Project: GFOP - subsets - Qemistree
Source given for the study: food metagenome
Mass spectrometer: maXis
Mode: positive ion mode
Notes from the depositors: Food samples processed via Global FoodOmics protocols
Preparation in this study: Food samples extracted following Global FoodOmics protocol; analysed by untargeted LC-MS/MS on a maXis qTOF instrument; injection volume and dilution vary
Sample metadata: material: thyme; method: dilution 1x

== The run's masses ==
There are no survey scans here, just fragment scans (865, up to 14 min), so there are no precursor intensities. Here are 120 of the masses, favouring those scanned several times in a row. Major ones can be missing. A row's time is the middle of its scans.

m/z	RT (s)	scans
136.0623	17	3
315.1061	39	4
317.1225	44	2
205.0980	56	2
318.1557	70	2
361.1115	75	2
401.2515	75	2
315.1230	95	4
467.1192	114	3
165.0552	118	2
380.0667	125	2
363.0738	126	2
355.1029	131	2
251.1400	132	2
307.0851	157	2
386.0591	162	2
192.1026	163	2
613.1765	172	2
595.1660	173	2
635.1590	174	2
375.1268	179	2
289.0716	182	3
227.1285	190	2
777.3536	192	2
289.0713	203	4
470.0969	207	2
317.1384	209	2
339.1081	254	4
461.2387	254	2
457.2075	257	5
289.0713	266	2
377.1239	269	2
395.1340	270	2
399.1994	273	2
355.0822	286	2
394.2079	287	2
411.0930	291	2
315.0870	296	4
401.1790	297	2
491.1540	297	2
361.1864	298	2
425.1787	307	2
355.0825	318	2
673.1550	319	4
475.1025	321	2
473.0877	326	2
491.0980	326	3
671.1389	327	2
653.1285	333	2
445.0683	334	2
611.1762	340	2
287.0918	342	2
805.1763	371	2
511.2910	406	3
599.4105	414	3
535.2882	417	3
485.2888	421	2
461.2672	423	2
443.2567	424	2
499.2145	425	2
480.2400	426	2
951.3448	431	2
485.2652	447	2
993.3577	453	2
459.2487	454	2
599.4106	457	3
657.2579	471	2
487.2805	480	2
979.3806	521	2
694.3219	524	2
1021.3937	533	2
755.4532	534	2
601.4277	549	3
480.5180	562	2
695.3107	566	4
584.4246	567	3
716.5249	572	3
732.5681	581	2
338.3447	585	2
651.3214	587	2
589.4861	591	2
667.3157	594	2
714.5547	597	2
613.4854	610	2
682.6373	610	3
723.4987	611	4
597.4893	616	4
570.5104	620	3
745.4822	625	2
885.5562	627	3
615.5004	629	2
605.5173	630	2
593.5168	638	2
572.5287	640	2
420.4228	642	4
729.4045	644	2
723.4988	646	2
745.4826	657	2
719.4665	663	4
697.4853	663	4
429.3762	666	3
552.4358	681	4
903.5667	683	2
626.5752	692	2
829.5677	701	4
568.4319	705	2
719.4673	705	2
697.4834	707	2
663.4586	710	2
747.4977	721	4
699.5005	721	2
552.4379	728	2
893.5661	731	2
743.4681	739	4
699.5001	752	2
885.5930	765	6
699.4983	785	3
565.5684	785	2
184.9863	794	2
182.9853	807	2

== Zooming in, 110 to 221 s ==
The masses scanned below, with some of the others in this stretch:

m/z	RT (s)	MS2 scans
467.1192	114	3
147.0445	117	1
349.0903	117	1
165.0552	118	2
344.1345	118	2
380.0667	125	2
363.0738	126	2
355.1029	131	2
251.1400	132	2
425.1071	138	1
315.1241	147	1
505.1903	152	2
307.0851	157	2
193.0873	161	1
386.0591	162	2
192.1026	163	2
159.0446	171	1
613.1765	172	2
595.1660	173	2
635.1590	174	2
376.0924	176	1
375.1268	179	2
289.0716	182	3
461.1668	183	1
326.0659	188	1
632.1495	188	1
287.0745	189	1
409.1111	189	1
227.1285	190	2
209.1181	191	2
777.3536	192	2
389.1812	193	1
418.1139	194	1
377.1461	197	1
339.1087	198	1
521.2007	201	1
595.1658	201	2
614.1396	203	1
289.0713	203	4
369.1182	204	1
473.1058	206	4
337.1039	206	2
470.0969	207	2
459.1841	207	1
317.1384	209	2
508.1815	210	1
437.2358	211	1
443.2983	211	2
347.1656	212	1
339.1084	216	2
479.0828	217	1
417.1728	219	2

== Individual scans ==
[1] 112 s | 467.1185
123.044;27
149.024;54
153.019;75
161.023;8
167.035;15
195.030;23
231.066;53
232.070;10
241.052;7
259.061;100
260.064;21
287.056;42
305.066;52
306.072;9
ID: Taxifolin 7-glucoside, O=C1c2c(O)cc(OC3OC(CO)C(O)C(O)C3O)cc2OC(c2ccc(O)c(O)c2)C1O or a close isomer (C21H22O12, [M+H]+).
Peaks: 305.066 = C15H13O7+; 287.056 = C15H11O6+; 259.061 = C14H11O5+; 241.052 = C14H9O4+; 231.066 = C13H11O4+; 195.030 = C9H7O5+; 167.035 = C8H7O4+; 161.023 = C9H5O3+; 153.019 = C7H5O4+; 149.024 = C8H5O3+; 123.044 = C7H7O2+
Chance of each structure for C21H22O12 [M+H]+: Taxifolin 7-glucoside, O=C1c2c(O)cc(OC3OC(CO)C(O)C(O)C3O)cc2OC(c2ccc(O)c(O)c2)C1O 0.09; Taxifolin-3-glucoside, O=C1c2c(O)cc(O)cc2OC(c2ccc(O)c(O)c2)C1OC1OC(CO)C(O)C(O)C1O 0.05; O=C1c2c(O)cc(O)cc2OC(c2ccc(O)c(OC3OC(CO)C(O)C(O)C3O)c2)C1O 0.04; none of these 0.82

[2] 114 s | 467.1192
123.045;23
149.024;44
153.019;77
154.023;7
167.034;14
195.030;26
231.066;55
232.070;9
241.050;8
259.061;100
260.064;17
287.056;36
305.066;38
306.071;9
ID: Taxifolin 7-glucoside, O=C1c2c(O)cc(OC3OC(CO)C(O)C(O)C3O)cc2OC(c2ccc(O)c(O)c2)C1O or a close isomer (C21H22O12, [M+H]+). Class: Flavonoids.
Peaks: 305.066 = C15H13O7+; 287.056 = C15H11O6+; 259.061 = C14H11O5+; 241.050 = C14H9O4+; 231.066 = C13H11O4+; 195.030 = C9H7O5+; 167.034 = C8H7O4+; 153.019 = C7H5O4+; 149.024 = C8H5O3+; 123.045 = C7H7O2+
Chance of each structure for C21H22O12 [M+H]+: Taxifolin 7-glucoside, O=C1c2c(O)cc(OC3OC(CO)C(O)C(O)C3O)cc2OC(c2ccc(O)c(O)c2)C1O 0.09; Taxifolin-3-glucoside, O=C1c2c(O)cc(O)cc2OC(c2ccc(O)c(O)c2)C1OC1OC(CO)C(O)C(O)C1O 0.05; O=C1c2c(O)cc(O)cc2OC(c2ccc(O)c(OC3OC(CO)C(O)C(O)C3O)c2)C1O 0.04; none of these 0.82

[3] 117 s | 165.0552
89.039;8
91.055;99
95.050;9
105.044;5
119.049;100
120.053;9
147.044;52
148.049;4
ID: The ion is C9H9O3+.
Peaks: 147.044 = C9H7O2+ loss of H2O; 119.049 = C8H7O+ loss of CH2O2; 95.050 = C6H7O+ loss of C3H2O2; 91.055 = C7H7+ loss of C2H2O3; 89.039 = C7H5+ loss of C2H4O3

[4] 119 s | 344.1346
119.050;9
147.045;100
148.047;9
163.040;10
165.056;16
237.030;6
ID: Tentatively Coumaroyl Hexoside, O=C(C=Cc1ccc(O)cc1)OC1OC(CO)C(O)C(O)C1O or a related isomer (C15H18O8, [M+NH4]+).
Peaks: 165.056 = C9H9O3+; 163.040 = C9H7O3+; 147.045 = C9H7O2+; 119.050 = C8H7O+

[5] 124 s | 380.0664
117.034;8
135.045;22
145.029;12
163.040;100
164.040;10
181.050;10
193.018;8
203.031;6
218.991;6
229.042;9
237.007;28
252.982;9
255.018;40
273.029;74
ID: Formula: undetermined. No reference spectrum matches.

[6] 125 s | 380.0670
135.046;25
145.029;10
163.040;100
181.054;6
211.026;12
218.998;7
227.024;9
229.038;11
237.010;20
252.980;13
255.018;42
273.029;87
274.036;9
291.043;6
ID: Formula: undetermined. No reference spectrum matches.

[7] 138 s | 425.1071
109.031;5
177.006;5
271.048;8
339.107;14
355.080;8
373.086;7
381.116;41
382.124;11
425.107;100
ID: Tentative composition C17H22NaO11+. This ion alone may not settle the call.
Peaks: 425.107 = C17H22NaO11+ (precursor); 381.116 = C16H22NaO9+ loss of CO2; 339.107 = C14H20NaO8+ loss of C3H2O3

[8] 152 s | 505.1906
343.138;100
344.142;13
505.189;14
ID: Tentative composition C20H34NaO13+.
Peaks: 505.189 = C20H34NaO13+ (precursor); 343.138 = C14H24NaO8+

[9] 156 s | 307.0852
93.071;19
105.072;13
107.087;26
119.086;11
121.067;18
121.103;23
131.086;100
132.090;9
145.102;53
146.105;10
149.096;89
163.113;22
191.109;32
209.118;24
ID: Tentative composition C12H19O7S+.
Peaks: 209.118 = C12H17O3+ loss of H2O4S; 163.113 = C11H15O+; 149.096 = C10H13O+; 145.102 = C11H13+; 131.086 = C10H11+; 119.086 = C9H11+; 107.087 = C8H11+; 93.071 = C7H9+
Chance of each structure for C12H18O7S [M+H]+: Sulfo jasmonate, O=C(O)CC1CCC(=O)C1CC=CCCOS(=O)(=O)O 0.23; CC(C=CCC1C(=O)CCC1CC(=O)O)OS(=O)(=O)O 0.06; none of these 0.71

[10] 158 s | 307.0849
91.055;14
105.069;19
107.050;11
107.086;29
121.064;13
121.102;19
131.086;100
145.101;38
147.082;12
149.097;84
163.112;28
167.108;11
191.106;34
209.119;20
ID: Tentative composition C12H19O7S+.
Peaks: 209.119 = C12H17O3+ loss of H2O4S; 167.108 = C10H15O2+; 163.112 = C11H15O+; 149.097 = C10H13O+; 147.082 = C10H11O+; 145.101 = C11H13+; 131.086 = C10H11+; 121.102 = C9H13+; 121.064 = C8H9O+; 107.086 = C8H11+; 107.050 = C7H7O+; 105.069 = C8H9+; 91.055 = C7H7+
Chance of each structure for C12H18O7S [M+H]+: Sulfo jasmonate, O=C(O)CC1CCC(=O)C1CC=CCCOS(=O)(=O)O 0.23; CC(C=CCC1C(=O)CCC1CC(=O)O)OS(=O)(=O)O 0.06; none of these 0.71

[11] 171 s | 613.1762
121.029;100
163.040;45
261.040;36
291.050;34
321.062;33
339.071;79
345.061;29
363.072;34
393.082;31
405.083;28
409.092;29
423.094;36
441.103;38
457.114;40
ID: Tentatively O=C(CC(=O)c1c(O)c(C2OC(CO)C(O)C(O)C2O)c(O)c(C2OC(CO)C(O)C(O)C2O)c1O)c1ccc(O)cc1 or a related isomer (C27H32O16, [M+H]+).
Peaks: 441.103 = C19H21O12+; 423.094 = C19H19O11+; 405.083 = C19H17O10+; 393.082 = C18H17O10+; 363.072 = C17H15O9+; 345.061 = C17H13O8+; 339.071 = C15H15O9+; 321.062 = C15H13O8+; 291.050 = C14H11O7+; 261.040 = C13H9O6+; 163.040 = C9H7O3+; 121.029 = C7H5O2+
Chance of each structure for C27H32O16 [M+H]+: O=C(CC(=O)c1c(O)c(C2OC(CO)C(O)C(O)C2O)c(O)c(C2OC(CO)C(O)C(O)C2O)c1O)c1ccc(O)cc1 0.41; O=C1CC(O)(c2ccc(O)cc2)Oc2c1c(O)c(C1OC(CO)C(O)C(O)C1O)c(O)c2C1OC(CO)C(O)C(O)C1O 0.14; none of these 0.45

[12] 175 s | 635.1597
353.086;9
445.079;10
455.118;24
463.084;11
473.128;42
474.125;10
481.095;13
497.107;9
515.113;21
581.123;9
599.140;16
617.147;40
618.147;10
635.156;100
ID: Elutes with scan 11, and the two masses fit one molecule, C27H32O16, as [M+H]+ there and [M+Na]+ here. Going by this scan only: Losses from the precursor: 2 H2O to 599.140. Ranked ion formulas (unconfirmed): C40H24N2NaO5+ 0.43; C24H31N2O18+ 0.16. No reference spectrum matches.

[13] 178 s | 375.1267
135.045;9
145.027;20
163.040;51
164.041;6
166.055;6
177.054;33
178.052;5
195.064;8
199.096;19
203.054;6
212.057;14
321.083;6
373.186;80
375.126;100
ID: C14H24NaO10+; most likely C14H24O10 as [M+Na]+. No structure assigned. This scan alone may not settle the call.
Peaks: 375.126 = C14H24NaO10+ (precursor); 203.054 = C6H12NaO6+; 199.096 = C8H16NaO4+; 195.064 = C8H12NaO4+; 177.054 = C8H10NaO3+; 163.040 = C9H7O3+; 135.045 = C8H7O2+

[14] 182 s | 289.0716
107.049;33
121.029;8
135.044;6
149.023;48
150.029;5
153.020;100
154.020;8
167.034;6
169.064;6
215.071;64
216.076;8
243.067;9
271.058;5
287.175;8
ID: Tentative composition C15H13O6+. This scan alone may not settle the call.

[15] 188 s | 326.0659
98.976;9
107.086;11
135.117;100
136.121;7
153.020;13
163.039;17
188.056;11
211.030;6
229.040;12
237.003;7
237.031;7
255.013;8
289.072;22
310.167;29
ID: Small ions: 107.086 C8H11+. Formula: undetermined. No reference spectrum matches.

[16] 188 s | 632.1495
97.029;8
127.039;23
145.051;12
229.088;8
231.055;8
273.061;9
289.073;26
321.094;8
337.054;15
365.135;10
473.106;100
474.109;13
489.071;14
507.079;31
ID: Small ions: 97.029 C5H5O2+. Formula: undetermined. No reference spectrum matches.

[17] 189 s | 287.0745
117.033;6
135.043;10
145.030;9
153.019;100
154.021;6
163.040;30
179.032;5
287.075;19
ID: Ranked ion formulas (unconfirmed): C10H16NaO8+ 0.58. If right, neutral C10H16O8, [M+Na]+. If C10H16NaO8+: peaks explained: 179.032 C7H8NaO4+, 163.040 C9H7O3+, 153.019 C7H5O4+, 145.030 C9H5O2+, 135.043 C6H8NaO2+, 117.033 C8H5O+. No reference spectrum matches.

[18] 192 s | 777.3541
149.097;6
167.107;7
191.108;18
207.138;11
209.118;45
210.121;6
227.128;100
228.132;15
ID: Tentative composition C36H57O18+.
Peaks: 227.128 = C12H19O4+; 209.118 = C12H17O3+; 207.138 = C13H19O2+; 191.108 = C12H15O2+; 167.107 = C10H15O2+; 149.097 = C10H13O+

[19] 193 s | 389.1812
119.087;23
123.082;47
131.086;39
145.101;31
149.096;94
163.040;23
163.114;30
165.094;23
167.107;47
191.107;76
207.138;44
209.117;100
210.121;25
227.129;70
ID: Formula C18H28O9, ion [M+H]+. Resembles 12:4+3O fatty acyl hexoside (O=C(O)CC1CCC(=O)C1CC=CCCOC1OC(CO)C(O)C(O)C1O) but not peak for peak; possibly an isomer.
Peaks: 227.129 = C12H19O4+; 209.117 = C12H17O3+; 191.107 = C12H15O2+; 167.107 = C10H15O2+; 149.096 = C10H13O+; 145.101 = C11H13+; 131.086 = C10H11+

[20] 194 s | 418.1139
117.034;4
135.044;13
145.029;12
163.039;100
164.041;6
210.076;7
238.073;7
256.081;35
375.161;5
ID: Tentative composition C20H20NO9+.
Peaks: 256.081 = C11H14NO6+; 238.073 = C11H12NO5+; 210.076 = C10H12NO4+; 163.039 = C9H7O3+; 145.029 = C9H5O2+; 135.044 = C8H7O2+; 117.034 = C8H5O+

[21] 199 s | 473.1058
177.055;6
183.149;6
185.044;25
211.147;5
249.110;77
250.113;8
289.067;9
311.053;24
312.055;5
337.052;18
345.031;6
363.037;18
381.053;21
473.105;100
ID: Tentative composition C21H22NaO11+. This scan alone may not settle the call.

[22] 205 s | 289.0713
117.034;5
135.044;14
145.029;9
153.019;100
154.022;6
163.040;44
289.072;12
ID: Level 2: Eriodictyol | C15H12O6 | [M+H]+ | O=C1CC(c2ccc(O)c(O)c2)Oc2cc(O)cc(O)c21 Ambiguous: O=C1c2cc(O)cc(O)c2OCC1c1ccc(O)c(O)c1 fits too.
Peaks: 289.072 = C15H13O6+ (precursor); 163.040 = C9H7O3+; 153.019 = C7H5O4+; 145.029 = C9H5O2+; 135.044 = C8H7O2+; 117.034 = C8H5O+

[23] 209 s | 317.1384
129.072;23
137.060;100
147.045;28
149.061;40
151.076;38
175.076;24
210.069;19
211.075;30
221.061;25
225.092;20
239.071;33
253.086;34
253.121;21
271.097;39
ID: C18H21O5+; most likely C18H20O5 as [M+H]+. No structure assigned.
Peaks: 271.097 = C16H15O4+ loss of C2H6O; 253.086 = C16H13O3+; 239.071 = C15H11O3+; 225.092 = C15H13O2+ loss of C3H8O3; 221.061 = C15H9O2+; 211.075 = C14H11O2+; 210.069 = C14H10O2+•; 175.076 = C11H11O2+; 151.076 = C9H11O2+; 149.061 = C9H9O2+; 147.045 = C9H7O2+; 137.060 = C8H9O2+

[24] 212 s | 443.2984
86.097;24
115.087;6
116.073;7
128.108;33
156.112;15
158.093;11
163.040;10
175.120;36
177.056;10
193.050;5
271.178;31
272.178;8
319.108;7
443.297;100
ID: C20H39N6O5+; most likely C20H38N6O5 as [M+H]+. No structure assigned.
Peaks: 443.297 = C20H39N6O5+ (precursor); 271.178 = C12H23N4O3+; 193.050 = C10H9O4+; 177.056 = C10H9O3+; 175.120 = C6H15N4O2+; 163.040 = C9H7O3+; 158.093 = C6H12N3O2+; 128.108 = C7H14NO+; 115.087 = C5H11N2O+; 86.097 = C5H12N+
Chance of each structure for C20H38N6O5 [M+H]+: Leupeptin acid, CC(=O)NC(CC(C)C)C(=O)NC(CC(C)C)C(=O)NC(CCCN=C(N)N)C(=O)O 0.19; CCC(C)C(NC(C)=O)C(=O)NC(CC(C)C)C(=O)NC(CCCN=C(N)N)C(=O)O (in silico) 0.07; none of these 0.74

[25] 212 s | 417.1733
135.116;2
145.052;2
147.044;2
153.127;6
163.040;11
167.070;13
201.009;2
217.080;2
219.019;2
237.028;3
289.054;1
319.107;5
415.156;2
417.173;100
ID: Formula: undetermined. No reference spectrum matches.

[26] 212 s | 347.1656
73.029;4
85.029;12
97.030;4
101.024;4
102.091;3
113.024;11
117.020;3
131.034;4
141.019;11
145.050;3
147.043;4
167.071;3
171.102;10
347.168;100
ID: Small ions: 113.024 C5H5O3+, 101.024 C4H5O3+, 97.030 C5H5O2+, 85.029 C4H5O2+, 73.029 C3H5O2+. Formula: undetermined. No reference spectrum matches.

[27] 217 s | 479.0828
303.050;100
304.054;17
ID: Tentatively Quercetin-3-O-glucuronide, O=C(O)C1OC(Oc2c(-c3ccc(O)c(O)c3)oc3cc(O)cc(O)c3c2=O)C(O)C(O)C1O or a related isomer (C21H18O13, [M+H]+). Class: Flavonoids.
Peaks: 303.050 = C15H11O7+
Chance of each structure for C21H18O13 [M+H]+: Quercetin-3-O-glucuronide, O=C(O)C1OC(Oc2c(-c3ccc(O)c(O)c3)oc3cc(O)cc(O)c3c2=O)C(O)C(O)C1O 0.10; Quercetin 7-glucuronide, O=C(O)C1OC(Oc2cc(O)c3c(=O)c(O)c(-c4ccc(O)c(O)c4)oc3c2)C(O)C(O)C1O 0.04; none of these 0.86

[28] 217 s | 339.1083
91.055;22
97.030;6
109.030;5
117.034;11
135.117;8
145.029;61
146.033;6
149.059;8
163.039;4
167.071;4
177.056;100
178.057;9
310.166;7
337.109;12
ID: The ion is C16H19O8+.
Peaks: 177.056 = C10H9O3+; 167.071 = C9H11O3+; 163.039 = C9H7O3+; 145.029 = C9H5O2+; 135.117 = C10H15+; 117.034 = C8H5O+; 91.055 = C7H7+

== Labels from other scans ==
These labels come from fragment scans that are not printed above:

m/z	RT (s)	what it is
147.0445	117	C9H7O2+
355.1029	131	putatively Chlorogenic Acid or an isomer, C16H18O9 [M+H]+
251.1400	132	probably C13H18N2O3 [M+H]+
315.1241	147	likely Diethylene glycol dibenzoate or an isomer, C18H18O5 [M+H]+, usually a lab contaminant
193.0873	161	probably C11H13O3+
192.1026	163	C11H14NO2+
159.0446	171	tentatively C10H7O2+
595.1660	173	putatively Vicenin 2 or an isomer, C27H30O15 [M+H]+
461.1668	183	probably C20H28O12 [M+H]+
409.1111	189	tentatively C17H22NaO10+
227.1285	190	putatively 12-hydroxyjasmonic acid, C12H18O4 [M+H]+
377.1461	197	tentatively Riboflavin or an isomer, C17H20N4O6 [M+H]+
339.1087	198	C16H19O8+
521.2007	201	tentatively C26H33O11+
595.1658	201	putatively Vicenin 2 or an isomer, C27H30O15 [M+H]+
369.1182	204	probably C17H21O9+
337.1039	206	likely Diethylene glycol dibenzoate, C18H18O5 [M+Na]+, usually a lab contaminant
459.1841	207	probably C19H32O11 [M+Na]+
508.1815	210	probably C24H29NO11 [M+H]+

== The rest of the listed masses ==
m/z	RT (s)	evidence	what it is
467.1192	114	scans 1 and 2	Taxifolin 7-glucoside or an isomer, C21H22O12 [M+H]+
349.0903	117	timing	probably [M+Na]+ of the molecule that gives 344.1345 (tentatively Coumaroyl Hexoside or an isomer)
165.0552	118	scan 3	C9H9O3+
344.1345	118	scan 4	tentatively Coumaroyl Hexoside or an isomer, C15H18O8 [M+NH4]+
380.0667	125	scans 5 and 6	no label
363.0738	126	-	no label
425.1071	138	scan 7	tentatively C17H22NaO11+
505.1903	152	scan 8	tentatively C20H34NaO13+
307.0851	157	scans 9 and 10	tentatively C12H19O7S+
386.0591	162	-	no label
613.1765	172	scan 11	tentatively O=C(CC(=O)c1c(O)c(C2OC(CO)C(O)C(O)C2O)c(O)c(C2OC(CO)C(O)C(O)C2O)c1O)c1ccc(O)cc1 or an isomer, C27H32O16 [M+H]+
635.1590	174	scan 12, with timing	probably [M+Na]+ of the molecule that gives 613.1765 (C27H32O16)
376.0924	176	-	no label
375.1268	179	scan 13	probably C14H24O10 [M+Na]+
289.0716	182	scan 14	tentatively C15H13O6+
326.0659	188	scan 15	no label
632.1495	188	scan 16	no label
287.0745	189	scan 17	no label
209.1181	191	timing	probably [M+H-H2O]+ of the molecule that gives 227.1285 (putatively 12-hydroxyjasmonic acid)
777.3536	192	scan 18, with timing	probably [2M+H]+ of the molecule that gives 389.1812 (tentatively 12:4+3O fatty acyl hexoside or an isomer)
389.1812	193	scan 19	tentatively 12:4+3O fatty acyl hexoside or an isomer, C18H28O9 [M+H]+
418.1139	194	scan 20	tentatively C20H20NO9+
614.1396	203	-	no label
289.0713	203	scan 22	putatively Eriodictyol or an isomer, C15H12O6 [M+H]+
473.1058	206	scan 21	tentatively C21H22NaO11+
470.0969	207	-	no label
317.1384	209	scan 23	probably C18H20O5 [M+H]+
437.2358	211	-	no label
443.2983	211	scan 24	probably C20H38N6O5 [M+H]+
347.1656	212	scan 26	no label
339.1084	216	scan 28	C16H19O8+
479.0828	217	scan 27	tentatively Quercetin-3-O-glucuronide or an isomer, C21H18O13 [M+H]+
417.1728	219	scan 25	no label

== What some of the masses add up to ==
- At 118 s, 2 masses probably come from one molecule, tentatively Coumaroyl Hexoside or an isomer (C15H18O8): 344.1345 [M+NH4]+ and 349.0903 [M+Na]+.
- At 172 s, 2 masses probably come from one molecule, tentatively O=C(CC(=O)c1c(O)c(C2OC(CO)C(O)C(O)C2O)c(O)c(C2OC(CO)C(O)C(O)C2O)c1O)c1ccc(O)cc1 or an isomer (C27H32O16): 613.1765 [M+H]+ and 635.1590 [M+Na]+.
- At 190 s, 2 masses probably come from one molecule, putatively 12-hydroxyjasmonic acid (C12H18O4): 227.1285 [M+H]+ and 209.1181 [M+H-H2O]+.
- At 193 s, 2 masses probably come from one molecule, tentatively 12:4+3O fatty acyl hexoside or an isomer (C18H28O9): 389.1812 [M+H]+ and 777.3536 [2M+H]+.